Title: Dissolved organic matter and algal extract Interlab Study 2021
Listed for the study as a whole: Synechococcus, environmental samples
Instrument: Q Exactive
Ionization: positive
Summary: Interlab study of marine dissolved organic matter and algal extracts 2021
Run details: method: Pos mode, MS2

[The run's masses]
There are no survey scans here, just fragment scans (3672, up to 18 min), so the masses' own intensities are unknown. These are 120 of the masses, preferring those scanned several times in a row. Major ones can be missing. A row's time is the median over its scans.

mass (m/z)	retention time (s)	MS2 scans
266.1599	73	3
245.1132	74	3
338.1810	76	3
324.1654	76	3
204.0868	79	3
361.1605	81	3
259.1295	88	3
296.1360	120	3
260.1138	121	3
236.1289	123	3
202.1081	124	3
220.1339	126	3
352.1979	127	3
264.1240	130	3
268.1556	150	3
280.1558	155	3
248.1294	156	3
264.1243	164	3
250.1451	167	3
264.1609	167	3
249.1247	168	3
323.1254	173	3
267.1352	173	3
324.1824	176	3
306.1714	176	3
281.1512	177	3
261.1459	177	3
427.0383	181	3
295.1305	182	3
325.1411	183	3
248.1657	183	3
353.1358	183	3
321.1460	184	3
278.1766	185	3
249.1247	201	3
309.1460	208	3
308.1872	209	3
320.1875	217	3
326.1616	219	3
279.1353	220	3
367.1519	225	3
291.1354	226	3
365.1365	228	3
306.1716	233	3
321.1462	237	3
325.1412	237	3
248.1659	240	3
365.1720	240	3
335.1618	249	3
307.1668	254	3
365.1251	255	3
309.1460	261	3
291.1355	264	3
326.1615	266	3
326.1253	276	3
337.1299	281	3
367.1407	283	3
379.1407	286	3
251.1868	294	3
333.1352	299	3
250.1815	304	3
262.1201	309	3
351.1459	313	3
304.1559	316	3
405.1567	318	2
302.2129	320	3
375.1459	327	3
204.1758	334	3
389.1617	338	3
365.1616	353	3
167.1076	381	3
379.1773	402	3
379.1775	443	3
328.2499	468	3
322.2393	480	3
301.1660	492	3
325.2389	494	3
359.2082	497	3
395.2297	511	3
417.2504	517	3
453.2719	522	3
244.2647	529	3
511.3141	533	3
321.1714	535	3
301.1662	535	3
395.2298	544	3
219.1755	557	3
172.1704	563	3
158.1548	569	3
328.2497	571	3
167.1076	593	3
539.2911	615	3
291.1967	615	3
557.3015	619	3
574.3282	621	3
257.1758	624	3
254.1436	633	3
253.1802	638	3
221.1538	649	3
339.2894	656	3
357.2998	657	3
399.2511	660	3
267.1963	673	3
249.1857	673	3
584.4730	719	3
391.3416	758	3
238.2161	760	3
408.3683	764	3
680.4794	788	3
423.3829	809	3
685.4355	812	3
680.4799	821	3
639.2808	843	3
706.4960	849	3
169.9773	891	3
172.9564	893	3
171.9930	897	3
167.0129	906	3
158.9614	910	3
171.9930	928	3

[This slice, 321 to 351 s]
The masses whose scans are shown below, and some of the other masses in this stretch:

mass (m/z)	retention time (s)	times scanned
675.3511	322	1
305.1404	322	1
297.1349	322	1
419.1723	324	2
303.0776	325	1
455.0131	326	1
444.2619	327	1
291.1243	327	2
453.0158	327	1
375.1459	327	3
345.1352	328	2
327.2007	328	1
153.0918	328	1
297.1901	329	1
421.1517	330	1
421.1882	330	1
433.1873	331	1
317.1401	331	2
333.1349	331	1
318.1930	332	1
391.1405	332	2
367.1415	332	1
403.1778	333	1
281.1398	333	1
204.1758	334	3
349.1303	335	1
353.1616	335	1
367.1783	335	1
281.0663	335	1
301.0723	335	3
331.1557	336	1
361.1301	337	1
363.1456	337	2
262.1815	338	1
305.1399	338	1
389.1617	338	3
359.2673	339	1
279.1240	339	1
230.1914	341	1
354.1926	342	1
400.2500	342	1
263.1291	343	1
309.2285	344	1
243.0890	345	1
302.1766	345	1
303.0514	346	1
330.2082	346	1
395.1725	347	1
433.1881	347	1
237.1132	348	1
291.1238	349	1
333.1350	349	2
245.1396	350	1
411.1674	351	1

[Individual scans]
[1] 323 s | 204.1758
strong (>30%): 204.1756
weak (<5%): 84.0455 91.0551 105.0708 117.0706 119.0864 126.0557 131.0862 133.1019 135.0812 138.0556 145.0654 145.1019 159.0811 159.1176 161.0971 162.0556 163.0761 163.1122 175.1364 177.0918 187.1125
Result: Composition C14H22N+; not identified further.

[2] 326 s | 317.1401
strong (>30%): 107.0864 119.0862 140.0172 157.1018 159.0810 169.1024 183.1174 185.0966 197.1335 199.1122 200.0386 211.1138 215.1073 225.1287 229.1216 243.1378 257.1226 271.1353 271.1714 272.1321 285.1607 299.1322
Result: Composition C18H21O5+; not identified further. (p = 0.99).
Peaks:
107.0864 = C8H11+
119.0862 = C9H11+
157.1018 = C12H13+
159.0810 = C11H11O+
169.1024 = C13H13+
183.1174 = C14H15+
185.0966 = C13H13O+
197.1335 = C15H17+
199.1122 = C14H15O+
211.1138 = C15H15O+
215.1073 = C14H15O2+
225.1287 = C16H17O+ loss of C2H4O4
271.1353 = C17H19O3+ loss of CH2O2

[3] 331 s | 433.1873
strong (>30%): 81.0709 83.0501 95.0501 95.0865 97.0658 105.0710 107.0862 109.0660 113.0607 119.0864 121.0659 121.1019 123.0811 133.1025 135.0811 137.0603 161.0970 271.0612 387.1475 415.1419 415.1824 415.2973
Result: C23H29O8+; most likely C23H28O8 as [M+H]+. No structure assigned. (p = 0.86).
Peaks:
81.0709 = C6H9+
83.0501 = C5H7O+
95.0501 = C6H7O+
95.0865 = C7H11+
97.0658 = C6H9O+
105.0710 = C8H9+
107.0862 = C8H11+
109.0660 = C7H9O+
113.0607 = C6H9O2+
119.0864 = C9H11+
121.0659 = C8H9O+
137.0603 = C8H9O2+
161.0970 = C11H13O+
271.0612 = C15H11O5+
387.1475 = C21H23O7+ loss of C2H6O

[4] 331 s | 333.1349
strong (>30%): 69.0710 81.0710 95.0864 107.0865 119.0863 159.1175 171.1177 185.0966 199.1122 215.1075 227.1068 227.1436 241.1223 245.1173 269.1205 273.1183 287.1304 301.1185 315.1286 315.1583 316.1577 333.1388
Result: C18H21O6+; most likely C18H20O6 as [M+H]+. No structure assigned. (p = 0.91).
Peaks:
69.0710 = C5H9+
81.0710 = C6H9+
95.0864 = C7H11+
107.0865 = C8H11+
119.0863 = C9H11+
159.1175 = C12H15+
171.1177 = C13H15+
185.0966 = C13H13O+
199.1122 = C14H15O+
215.1075 = C14H15O2+
227.1068 = C15H15O2+
227.1436 = C16H19O+
241.1223 = C16H17O2+ loss of C2H4O4
245.1173 = C15H17O3+ loss of C3H4O3
269.1205 = C17H17O3+ loss of CH2O2 + H2O
287.1304 = C17H19O4+ loss of CH2O2
333.1388 = C18H21O6+ (precursor)

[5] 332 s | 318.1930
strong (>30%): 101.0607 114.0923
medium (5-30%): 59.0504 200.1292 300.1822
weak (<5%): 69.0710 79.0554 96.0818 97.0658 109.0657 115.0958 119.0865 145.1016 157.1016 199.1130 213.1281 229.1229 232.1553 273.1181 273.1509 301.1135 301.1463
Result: C15H28NO6+; most likely C15H27NO6 as [M+H]+. No structure assigned. (p = 0.96). Class: Fatty Acyls.
Peaks:
59.0504 = C3H7O+
96.0818 = C6H10N+
101.0607 = C5H9O2+
114.0923 = C6H12NO+
200.1292 = C10H18NO3+
300.1822 = C15H26NO5+ loss of H2O

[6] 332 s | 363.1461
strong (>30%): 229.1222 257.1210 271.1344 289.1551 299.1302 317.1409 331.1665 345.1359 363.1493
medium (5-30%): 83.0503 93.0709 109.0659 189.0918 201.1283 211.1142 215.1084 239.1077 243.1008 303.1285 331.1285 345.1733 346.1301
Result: C19H23O7+; most likely C19H22O7 as [M+H]+. No structure assigned. (p = 0.99).
Peaks:
83.0503 = C5H7O+
93.0709 = C7H9+
109.0659 = C7H9O+
189.0918 = C12H13O2+
201.1283 = C14H17O+
211.1142 = C15H15O+
215.1084 = C14H15O2+
239.1077 = C16H15O2+
271.1344 = C17H19O3+ loss of C2H4O4
299.1302 = C18H19O4+ loss of CH2O2 + H2O
317.1409 = C18H21O5+ loss of CH2O2
345.1359 = C19H21O6+ loss of H2O
363.1493 = C19H23O7+ (precursor)

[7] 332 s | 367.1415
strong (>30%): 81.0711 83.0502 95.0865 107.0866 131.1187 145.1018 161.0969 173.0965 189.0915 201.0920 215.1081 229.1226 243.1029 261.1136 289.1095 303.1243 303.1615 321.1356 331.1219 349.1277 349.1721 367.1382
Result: C18H23O8+; most likely C18H22O8 as [M+H]+. No structure assigned. (p = 0.83).
Peaks:
81.0711 = C6H9+
83.0502 = C5H7O+
95.0865 = C7H11+
107.0866 = C8H11+
145.1018 = C11H13+
161.0969 = C11H13O+
173.0965 = C12H13O+
189.0915 = C12H13O2+
201.0920 = C13H13O2+
215.1081 = C14H15O2+
229.1226 = C15H17O2+
243.1029 = C15H15O3+
261.1136 = C15H17O4+
289.1095 = C16H17O5+ loss of C2H6O3
303.1243 = C17H19O5+ loss of CH2O2 + H2O
321.1356 = C17H21O6+ loss of CH2O2
367.1382 = C18H23O8+ (precursor)

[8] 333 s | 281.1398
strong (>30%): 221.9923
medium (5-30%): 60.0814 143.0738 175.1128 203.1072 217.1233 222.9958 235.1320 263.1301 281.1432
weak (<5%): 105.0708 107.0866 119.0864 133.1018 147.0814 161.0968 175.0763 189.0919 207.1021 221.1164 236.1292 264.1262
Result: Ion formula probably C15H21O5+. This ion alone may not settle the call. Much of the strong signal is not assigned to this ion.

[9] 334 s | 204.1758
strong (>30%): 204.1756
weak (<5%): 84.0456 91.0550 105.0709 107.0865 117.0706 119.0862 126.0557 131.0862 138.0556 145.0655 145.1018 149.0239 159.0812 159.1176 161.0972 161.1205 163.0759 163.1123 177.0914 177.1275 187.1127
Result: Composition C14H22N+; not identified further.

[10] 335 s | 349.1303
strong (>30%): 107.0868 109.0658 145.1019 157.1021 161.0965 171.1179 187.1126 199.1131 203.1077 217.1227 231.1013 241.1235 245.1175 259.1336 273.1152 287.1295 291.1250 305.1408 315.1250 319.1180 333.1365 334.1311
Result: C18H21O7+; most likely C18H20O7 as [M+H]+. No structure assigned. (p = 0.84).
Peaks:
107.0868 = C8H11+
109.0658 = C7H9O+
145.1019 = C11H13+
157.1021 = C12H13+
161.0965 = C11H13O+
171.1179 = C13H15+
187.1126 = C13H15O+
199.1131 = C14H15O+
203.1077 = C13H15O2+
217.1227 = C14H17O2+
241.1235 = C16H17O2+
245.1175 = C15H17O3+
259.1336 = C16H19O3+ loss of C2H2O4
273.1152 = C16H17O4+ loss of C2H4O3
287.1295 = C17H19O4+ loss of CH2O3
291.1250 = C16H19O5+ loss of C2H2O2
305.1408 = C17H21O5+ loss of CO2
319.1180 = C17H19O6+ loss of CH2O

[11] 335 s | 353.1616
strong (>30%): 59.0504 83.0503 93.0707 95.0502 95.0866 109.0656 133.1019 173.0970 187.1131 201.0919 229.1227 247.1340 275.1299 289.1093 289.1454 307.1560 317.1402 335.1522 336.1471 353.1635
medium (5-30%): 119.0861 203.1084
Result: C18H25O7+; most likely C18H24O7 as [M+H]+. No structure assigned. (p = 0.91).
Peaks:
59.0504 = C3H7O+
83.0503 = C5H7O+
93.0707 = C7H9+
95.0502 = C6H7O+
95.0866 = C7H11+
109.0656 = C7H9O+
119.0861 = C9H11+
173.0970 = C12H13O+
187.1131 = C13H15O+
201.0919 = C13H13O2+
203.1084 = C13H15O2+
229.1227 = C15H17O2+
247.1340 = C15H19O3+
275.1299 = C16H19O4+ loss of C2H6O3
289.1093 = C16H17O5+
289.1454 = C17H21O4+ loss of CH2O2 + H2O
307.1560 = C17H23O5+ loss of CH2O2
317.1402 = C18H21O5+ loss of 2 H2O
335.1522 = C18H23O6+ loss of H2O
353.1635 = C18H25O7+ (precursor)
Chance of each structure for C18H24O7 [M+H]+:
C=C(C)C1C2OC(=O)C1C1(O)C3OC3C3(CCC(C)(O)O3)C1(C)C2O: 0.15
CC1C(=O)OC2CC34C5CC(C(C)(C)C)C3C(O)OC4(C(=O)O5)C21O: 0.12
CC1OC2(CC1=O)C1OC1C1(O)C3C(=O)OC(C3C(C)C)C(O)C21C (in silico): 0.03
something else: 0.70

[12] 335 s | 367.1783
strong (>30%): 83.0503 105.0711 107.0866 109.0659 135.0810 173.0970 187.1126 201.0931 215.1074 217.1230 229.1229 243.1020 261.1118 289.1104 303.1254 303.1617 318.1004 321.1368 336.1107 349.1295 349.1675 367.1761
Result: Ion formula probably C19H27O7+. (p = 0.52).
Peaks:
83.0503 = C5H7O+
105.0711 = C8H9+
107.0866 = C8H11+
109.0659 = C7H9O+
173.0970 = C12H13O+
187.1126 = C13H15O+
201.0931 = C13H13O2+
215.1074 = C14H15O2+
217.1230 = C14H17O2+
229.1229 = C15H17O2+
289.1104 = C16H17O5+
303.1254 = C17H19O5+
303.1617 = C18H23O4+ loss of CH2O2 + H2O
321.1368 = C17H21O6+ loss of C2H6O
349.1675 = C19H25O6+ loss of H2O
367.1761 = C19H27O7+ (precursor)

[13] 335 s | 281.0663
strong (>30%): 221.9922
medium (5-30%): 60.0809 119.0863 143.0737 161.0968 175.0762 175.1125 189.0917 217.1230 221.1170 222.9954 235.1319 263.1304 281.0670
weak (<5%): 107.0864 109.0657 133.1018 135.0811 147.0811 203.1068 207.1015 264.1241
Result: C13H18BrN2+; most likely C13H18BrN2 as [M]+. No structure assigned. (p = 0.81).
Peaks:
60.0809 = C3H10N+
107.0864 = C8H11+
119.0863 = C9H11+
143.0737 = C10H9N+•
221.9922 = C10H9BrN+ loss of C3H9N
281.0670 = C13H18BrN2+ (precursor)
Chance of each structure for C13H18BrN2 [M]+:
2-(5-bromo-1H-indol-3-yl)ethyl-trimethylazanium, C[N+](C)(C)CCc1c[nH]c2ccc(Br)cc12: 0.16
C[N+](C)(C)CCc1c[nH]c2cc(Br)ccc12 (in silico): 0.05
something else: 0.79

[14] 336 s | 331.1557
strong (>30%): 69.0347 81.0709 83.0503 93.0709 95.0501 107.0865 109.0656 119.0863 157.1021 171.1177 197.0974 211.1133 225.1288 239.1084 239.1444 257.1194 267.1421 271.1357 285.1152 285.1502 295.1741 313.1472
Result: Composition C19H23O5+; not identified further. (p = 1.00).
Peaks:
69.0347 = C4H5O+
81.0709 = C6H9+
83.0503 = C5H7O+
93.0709 = C7H9+
95.0501 = C6H7O+
107.0865 = C8H11+
109.0656 = C7H9O+
119.0863 = C9H11+
157.1021 = C12H13+
171.1177 = C13H15+
197.0974 = C14H13O+
211.1133 = C15H15O+
225.1288 = C16H17O+
239.1084 = C16H15O2+ loss of C3H8O3
239.1444 = C17H19O+ loss of C2H4O4
257.1194 = C16H17O3+ loss of C3H6O2
271.1357 = C17H19O3+ loss of C2H4O2
285.1152 = C17H17O4+ loss of C2H6O
285.1502 = C18H21O3+ loss of CH2O2
313.1472 = C19H21O4+ loss of H2O

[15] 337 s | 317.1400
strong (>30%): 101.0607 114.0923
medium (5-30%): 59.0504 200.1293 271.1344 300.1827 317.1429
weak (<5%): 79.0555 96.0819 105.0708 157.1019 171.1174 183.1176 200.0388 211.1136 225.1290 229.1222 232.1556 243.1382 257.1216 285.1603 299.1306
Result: Ion formula probably C18H21O5+. This scan alone may not settle the call. Much of the strong signal is not assigned to this ion.

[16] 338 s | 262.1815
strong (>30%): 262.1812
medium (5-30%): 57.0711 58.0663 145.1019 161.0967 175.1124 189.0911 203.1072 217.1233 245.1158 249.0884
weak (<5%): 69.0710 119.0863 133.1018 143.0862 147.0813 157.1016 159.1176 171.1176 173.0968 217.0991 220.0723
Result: Composition C16H24NO2+; not identified further. (p = 0.99).
Peaks:
57.0711 = C4H9+
69.0710 = C5H9+
119.0863 = C9H11+
143.0862 = C11H11+
145.1019 = C11H13+
147.0813 = C10H11O+
157.1016 = C12H13+
159.1176 = C12H15+
161.0967 = C11H13O+
171.1176 = C13H15+ loss of C3H9NO2
173.0968 = C12H13O+ loss of C4H11NO
175.1124 = C12H15O+ loss of C4H9NO
189.0911 = C12H13O2+ loss of C4H11N
203.1072 = C13H15O2+ loss of C3H9N
217.1233 = C14H17O2+ loss of C2H7N
262.1812 = C16H24NO2+ (precursor)

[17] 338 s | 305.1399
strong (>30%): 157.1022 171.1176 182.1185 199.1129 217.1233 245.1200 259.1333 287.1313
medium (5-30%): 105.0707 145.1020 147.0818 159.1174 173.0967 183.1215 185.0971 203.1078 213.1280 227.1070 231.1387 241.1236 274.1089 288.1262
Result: Precursor loses CH2O2 to 259.1333, C2H4O2 to 245.1200, CH2O2 + H2O to 241.1236, C5H8O4 to 173.0967. By mass alone: 171.1176 C13H15+, 159.1174 C12H15+, 157.1022 C12H13+, 145.1020 C11H13+, 105.0707 C8H9+. No confident formula. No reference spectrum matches.

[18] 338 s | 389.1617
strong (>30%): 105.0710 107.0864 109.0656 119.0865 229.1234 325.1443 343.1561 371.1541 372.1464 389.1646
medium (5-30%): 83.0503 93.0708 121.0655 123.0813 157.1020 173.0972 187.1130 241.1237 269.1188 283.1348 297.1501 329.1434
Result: C21H25O7+; most likely C21H24O7 as [M+H]+. No structure assigned. (p = 0.83).
Peaks:
83.0503 = C5H7O+
93.0708 = C7H9+
105.0710 = C8H9+
107.0864 = C8H11+
109.0656 = C7H9O+
119.0865 = C9H11+
121.0655 = C8H9O+
157.1020 = C12H13+
173.0972 = C12H13O+
187.1130 = C13H15O+
229.1234 = C15H17O2+
241.1237 = C16H17O2+
269.1188 = C17H17O3+
283.1348 = C18H19O3+
297.1501 = C19H21O3+ loss of C2H4O4
325.1443 = C20H21O4+ loss of CH2O2 + H2O
343.1561 = C20H23O5+ loss of CH2O2
389.1646 = C21H25O7+ (precursor)

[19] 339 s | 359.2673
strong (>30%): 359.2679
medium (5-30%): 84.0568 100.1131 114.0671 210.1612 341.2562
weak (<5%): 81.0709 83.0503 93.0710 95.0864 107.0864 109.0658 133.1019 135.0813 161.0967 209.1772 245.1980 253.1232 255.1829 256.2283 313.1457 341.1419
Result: Ion formula probably C17H35N4O4+. (p = 0.64).
Peaks:
81.0709 = C6H9+
83.0503 = C5H7O+
84.0568 = C3H6N3+
93.0710 = C7H9+
95.0864 = C7H11+
100.1131 = C6H14N+
107.0864 = C8H11+
109.0658 = C7H9O+
114.0671 = C4H8N3O+
161.0967 = C11H13O+
209.1772 = C11H21N4+
210.1612 = C11H20N3O+
245.1980 = C11H25N4O2+
255.1829 = C12H23N4O2+
256.2283 = C15H30NO2+
341.2562 = C17H33N4O3+ loss of H2O
359.2679 = C17H35N4O4+ (precursor)

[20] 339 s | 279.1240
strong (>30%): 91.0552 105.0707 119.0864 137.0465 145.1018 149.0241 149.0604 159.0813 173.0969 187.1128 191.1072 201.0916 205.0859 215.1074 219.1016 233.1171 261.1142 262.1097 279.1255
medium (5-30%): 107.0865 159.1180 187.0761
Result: C15H19O5+; most likely C15H18O5 as [M+H]+. No structure assigned. (p = 0.90).
Peaks:
91.0552 = C7H7+
105.0707 = C8H9+
107.0865 = C8H11+
119.0864 = C9H11+
145.1018 = C11H13+
149.0241 = C8H5O3+
149.0604 = C9H9O2+
159.0813 = C11H11O+
159.1180 = C12H15+
173.0969 = C12H13O+
187.0761 = C12H11O2+ loss of C3H8O3
187.1128 = C13H15O+ loss of C2H4O4
191.1072 = C12H15O2+ loss of C3H4O3
201.0916 = C13H13O2+ loss of C2H6O3
205.0859 = C12H13O3+ loss of C3H6O2
215.1074 = C14H15O2+ loss of CH2O2 + H2O
219.1016 = C13H15O3+ loss of C2H4O2
261.1142 = C15H17O4+ loss of H2O
279.1255 = C15H19O5+ (precursor)

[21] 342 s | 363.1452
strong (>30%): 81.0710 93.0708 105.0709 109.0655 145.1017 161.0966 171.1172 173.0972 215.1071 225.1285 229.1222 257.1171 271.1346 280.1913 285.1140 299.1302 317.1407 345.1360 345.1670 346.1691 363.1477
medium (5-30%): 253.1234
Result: Composition C19H23O7+; not identified further. (p = 1.00).
Peaks:
81.0710 = C6H9+
93.0708 = C7H9+
105.0709 = C8H9+
109.0655 = C7H9O+
145.1017 = C11H13+
161.0966 = C11H13O+
171.1172 = C13H15+
173.0972 = C12H13O+
215.1071 = C14H15O2+
225.1285 = C16H17O+
253.1234 = C17H17O2+
257.1171 = C16H17O3+
271.1346 = C17H19O3+ loss of C2H4O4
285.1140 = C17H17O4+ loss of C2H6O3
299.1302 = C18H19O4+ loss of CH2O2 + H2O
317.1407 = C18H21O5+ loss of CH2O2
345.1360 = C19H21O6+ loss of H2O
363.1477 = C19H23O7+ (precursor)

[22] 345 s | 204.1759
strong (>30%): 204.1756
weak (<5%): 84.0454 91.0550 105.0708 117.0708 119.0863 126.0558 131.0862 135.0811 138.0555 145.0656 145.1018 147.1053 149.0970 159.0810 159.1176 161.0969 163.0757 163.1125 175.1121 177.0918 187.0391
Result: Composition C14H22N+; not identified further.

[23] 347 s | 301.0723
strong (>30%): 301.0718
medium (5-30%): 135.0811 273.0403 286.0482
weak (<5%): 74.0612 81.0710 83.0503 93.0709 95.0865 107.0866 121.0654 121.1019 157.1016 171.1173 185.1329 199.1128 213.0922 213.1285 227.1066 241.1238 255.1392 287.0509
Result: Composition C16H13O6+; not identified further.

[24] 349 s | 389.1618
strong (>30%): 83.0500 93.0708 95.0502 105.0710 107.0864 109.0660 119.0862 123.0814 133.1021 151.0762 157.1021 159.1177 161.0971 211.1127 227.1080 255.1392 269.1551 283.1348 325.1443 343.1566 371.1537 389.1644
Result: C21H25O7+; most likely C21H24O7 as [M+H]+. No structure assigned. (p = 0.86).
Peaks:
83.0500 = C5H7O+
93.0708 = C7H9+
95.0502 = C6H7O+
105.0710 = C8H9+
107.0864 = C8H11+
109.0660 = C7H9O+
119.0862 = C9H11+
151.0762 = C9H11O2+
157.1021 = C12H13+
159.1177 = C12H15+
161.0971 = C11H13O+
211.1127 = C15H15O+
227.1080 = C15H15O2+
255.1392 = C17H19O2+
269.1551 = C18H21O2+
283.1348 = C18H19O3+
325.1443 = C20H21O4+ loss of CH2O2 + H2O
343.1566 = C20H23O5+ loss of CH2O2
389.1644 = C21H25O7+ (precursor)

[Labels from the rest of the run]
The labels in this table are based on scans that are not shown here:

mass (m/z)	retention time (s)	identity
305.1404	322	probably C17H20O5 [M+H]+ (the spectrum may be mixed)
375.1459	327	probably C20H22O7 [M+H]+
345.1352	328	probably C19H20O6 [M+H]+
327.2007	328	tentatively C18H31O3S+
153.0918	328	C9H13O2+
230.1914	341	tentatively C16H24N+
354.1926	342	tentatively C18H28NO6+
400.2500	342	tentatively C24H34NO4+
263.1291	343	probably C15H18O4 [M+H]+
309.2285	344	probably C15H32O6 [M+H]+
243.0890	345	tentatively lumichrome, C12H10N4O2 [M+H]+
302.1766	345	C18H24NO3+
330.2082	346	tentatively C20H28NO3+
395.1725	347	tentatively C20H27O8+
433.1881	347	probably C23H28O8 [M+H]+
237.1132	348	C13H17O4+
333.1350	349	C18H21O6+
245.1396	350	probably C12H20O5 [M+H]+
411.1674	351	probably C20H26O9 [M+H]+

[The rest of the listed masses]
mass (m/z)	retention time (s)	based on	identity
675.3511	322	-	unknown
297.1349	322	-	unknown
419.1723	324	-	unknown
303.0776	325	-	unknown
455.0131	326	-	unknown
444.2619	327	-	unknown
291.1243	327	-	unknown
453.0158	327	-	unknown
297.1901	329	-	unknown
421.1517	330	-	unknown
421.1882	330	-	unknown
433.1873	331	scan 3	probably C23H28O8 [M+H]+
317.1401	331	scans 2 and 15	C18H21O5+
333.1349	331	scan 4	probably C18H20O6 [M+H]+
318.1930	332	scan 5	probably C15H27NO6 [M+H]+
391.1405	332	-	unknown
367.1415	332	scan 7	probably C18H22O8 [M+H]+
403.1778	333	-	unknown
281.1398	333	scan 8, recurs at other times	tentatively C15H21O5+ (the spectrum may be mixed) (perhaps background, or a peak's tail)
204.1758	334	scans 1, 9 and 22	probably C14H22N+
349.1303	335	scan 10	probably C18H20O7 [M+H]+
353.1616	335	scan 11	probably C18H24O7 [M+H]+
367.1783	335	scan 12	tentatively C19H27O7+
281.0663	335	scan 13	probably C13H18BrN2 [M]+
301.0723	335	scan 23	probably C16H13O6+
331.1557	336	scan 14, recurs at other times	C19H23O5+ (perhaps background, or a peak's tail)
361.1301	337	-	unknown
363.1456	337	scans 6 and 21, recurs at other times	probably C19H22O7 [M+H]+ (perhaps background, or a peak's tail)
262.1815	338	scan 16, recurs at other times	C16H24NO2+ (perhaps background, or a peak's tail)
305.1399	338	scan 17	unknown
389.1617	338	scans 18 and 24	probably C21H24O7 [M+H]+
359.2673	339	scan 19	tentatively C17H35N4O4+
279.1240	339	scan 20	probably C15H18O5 [M+H]+
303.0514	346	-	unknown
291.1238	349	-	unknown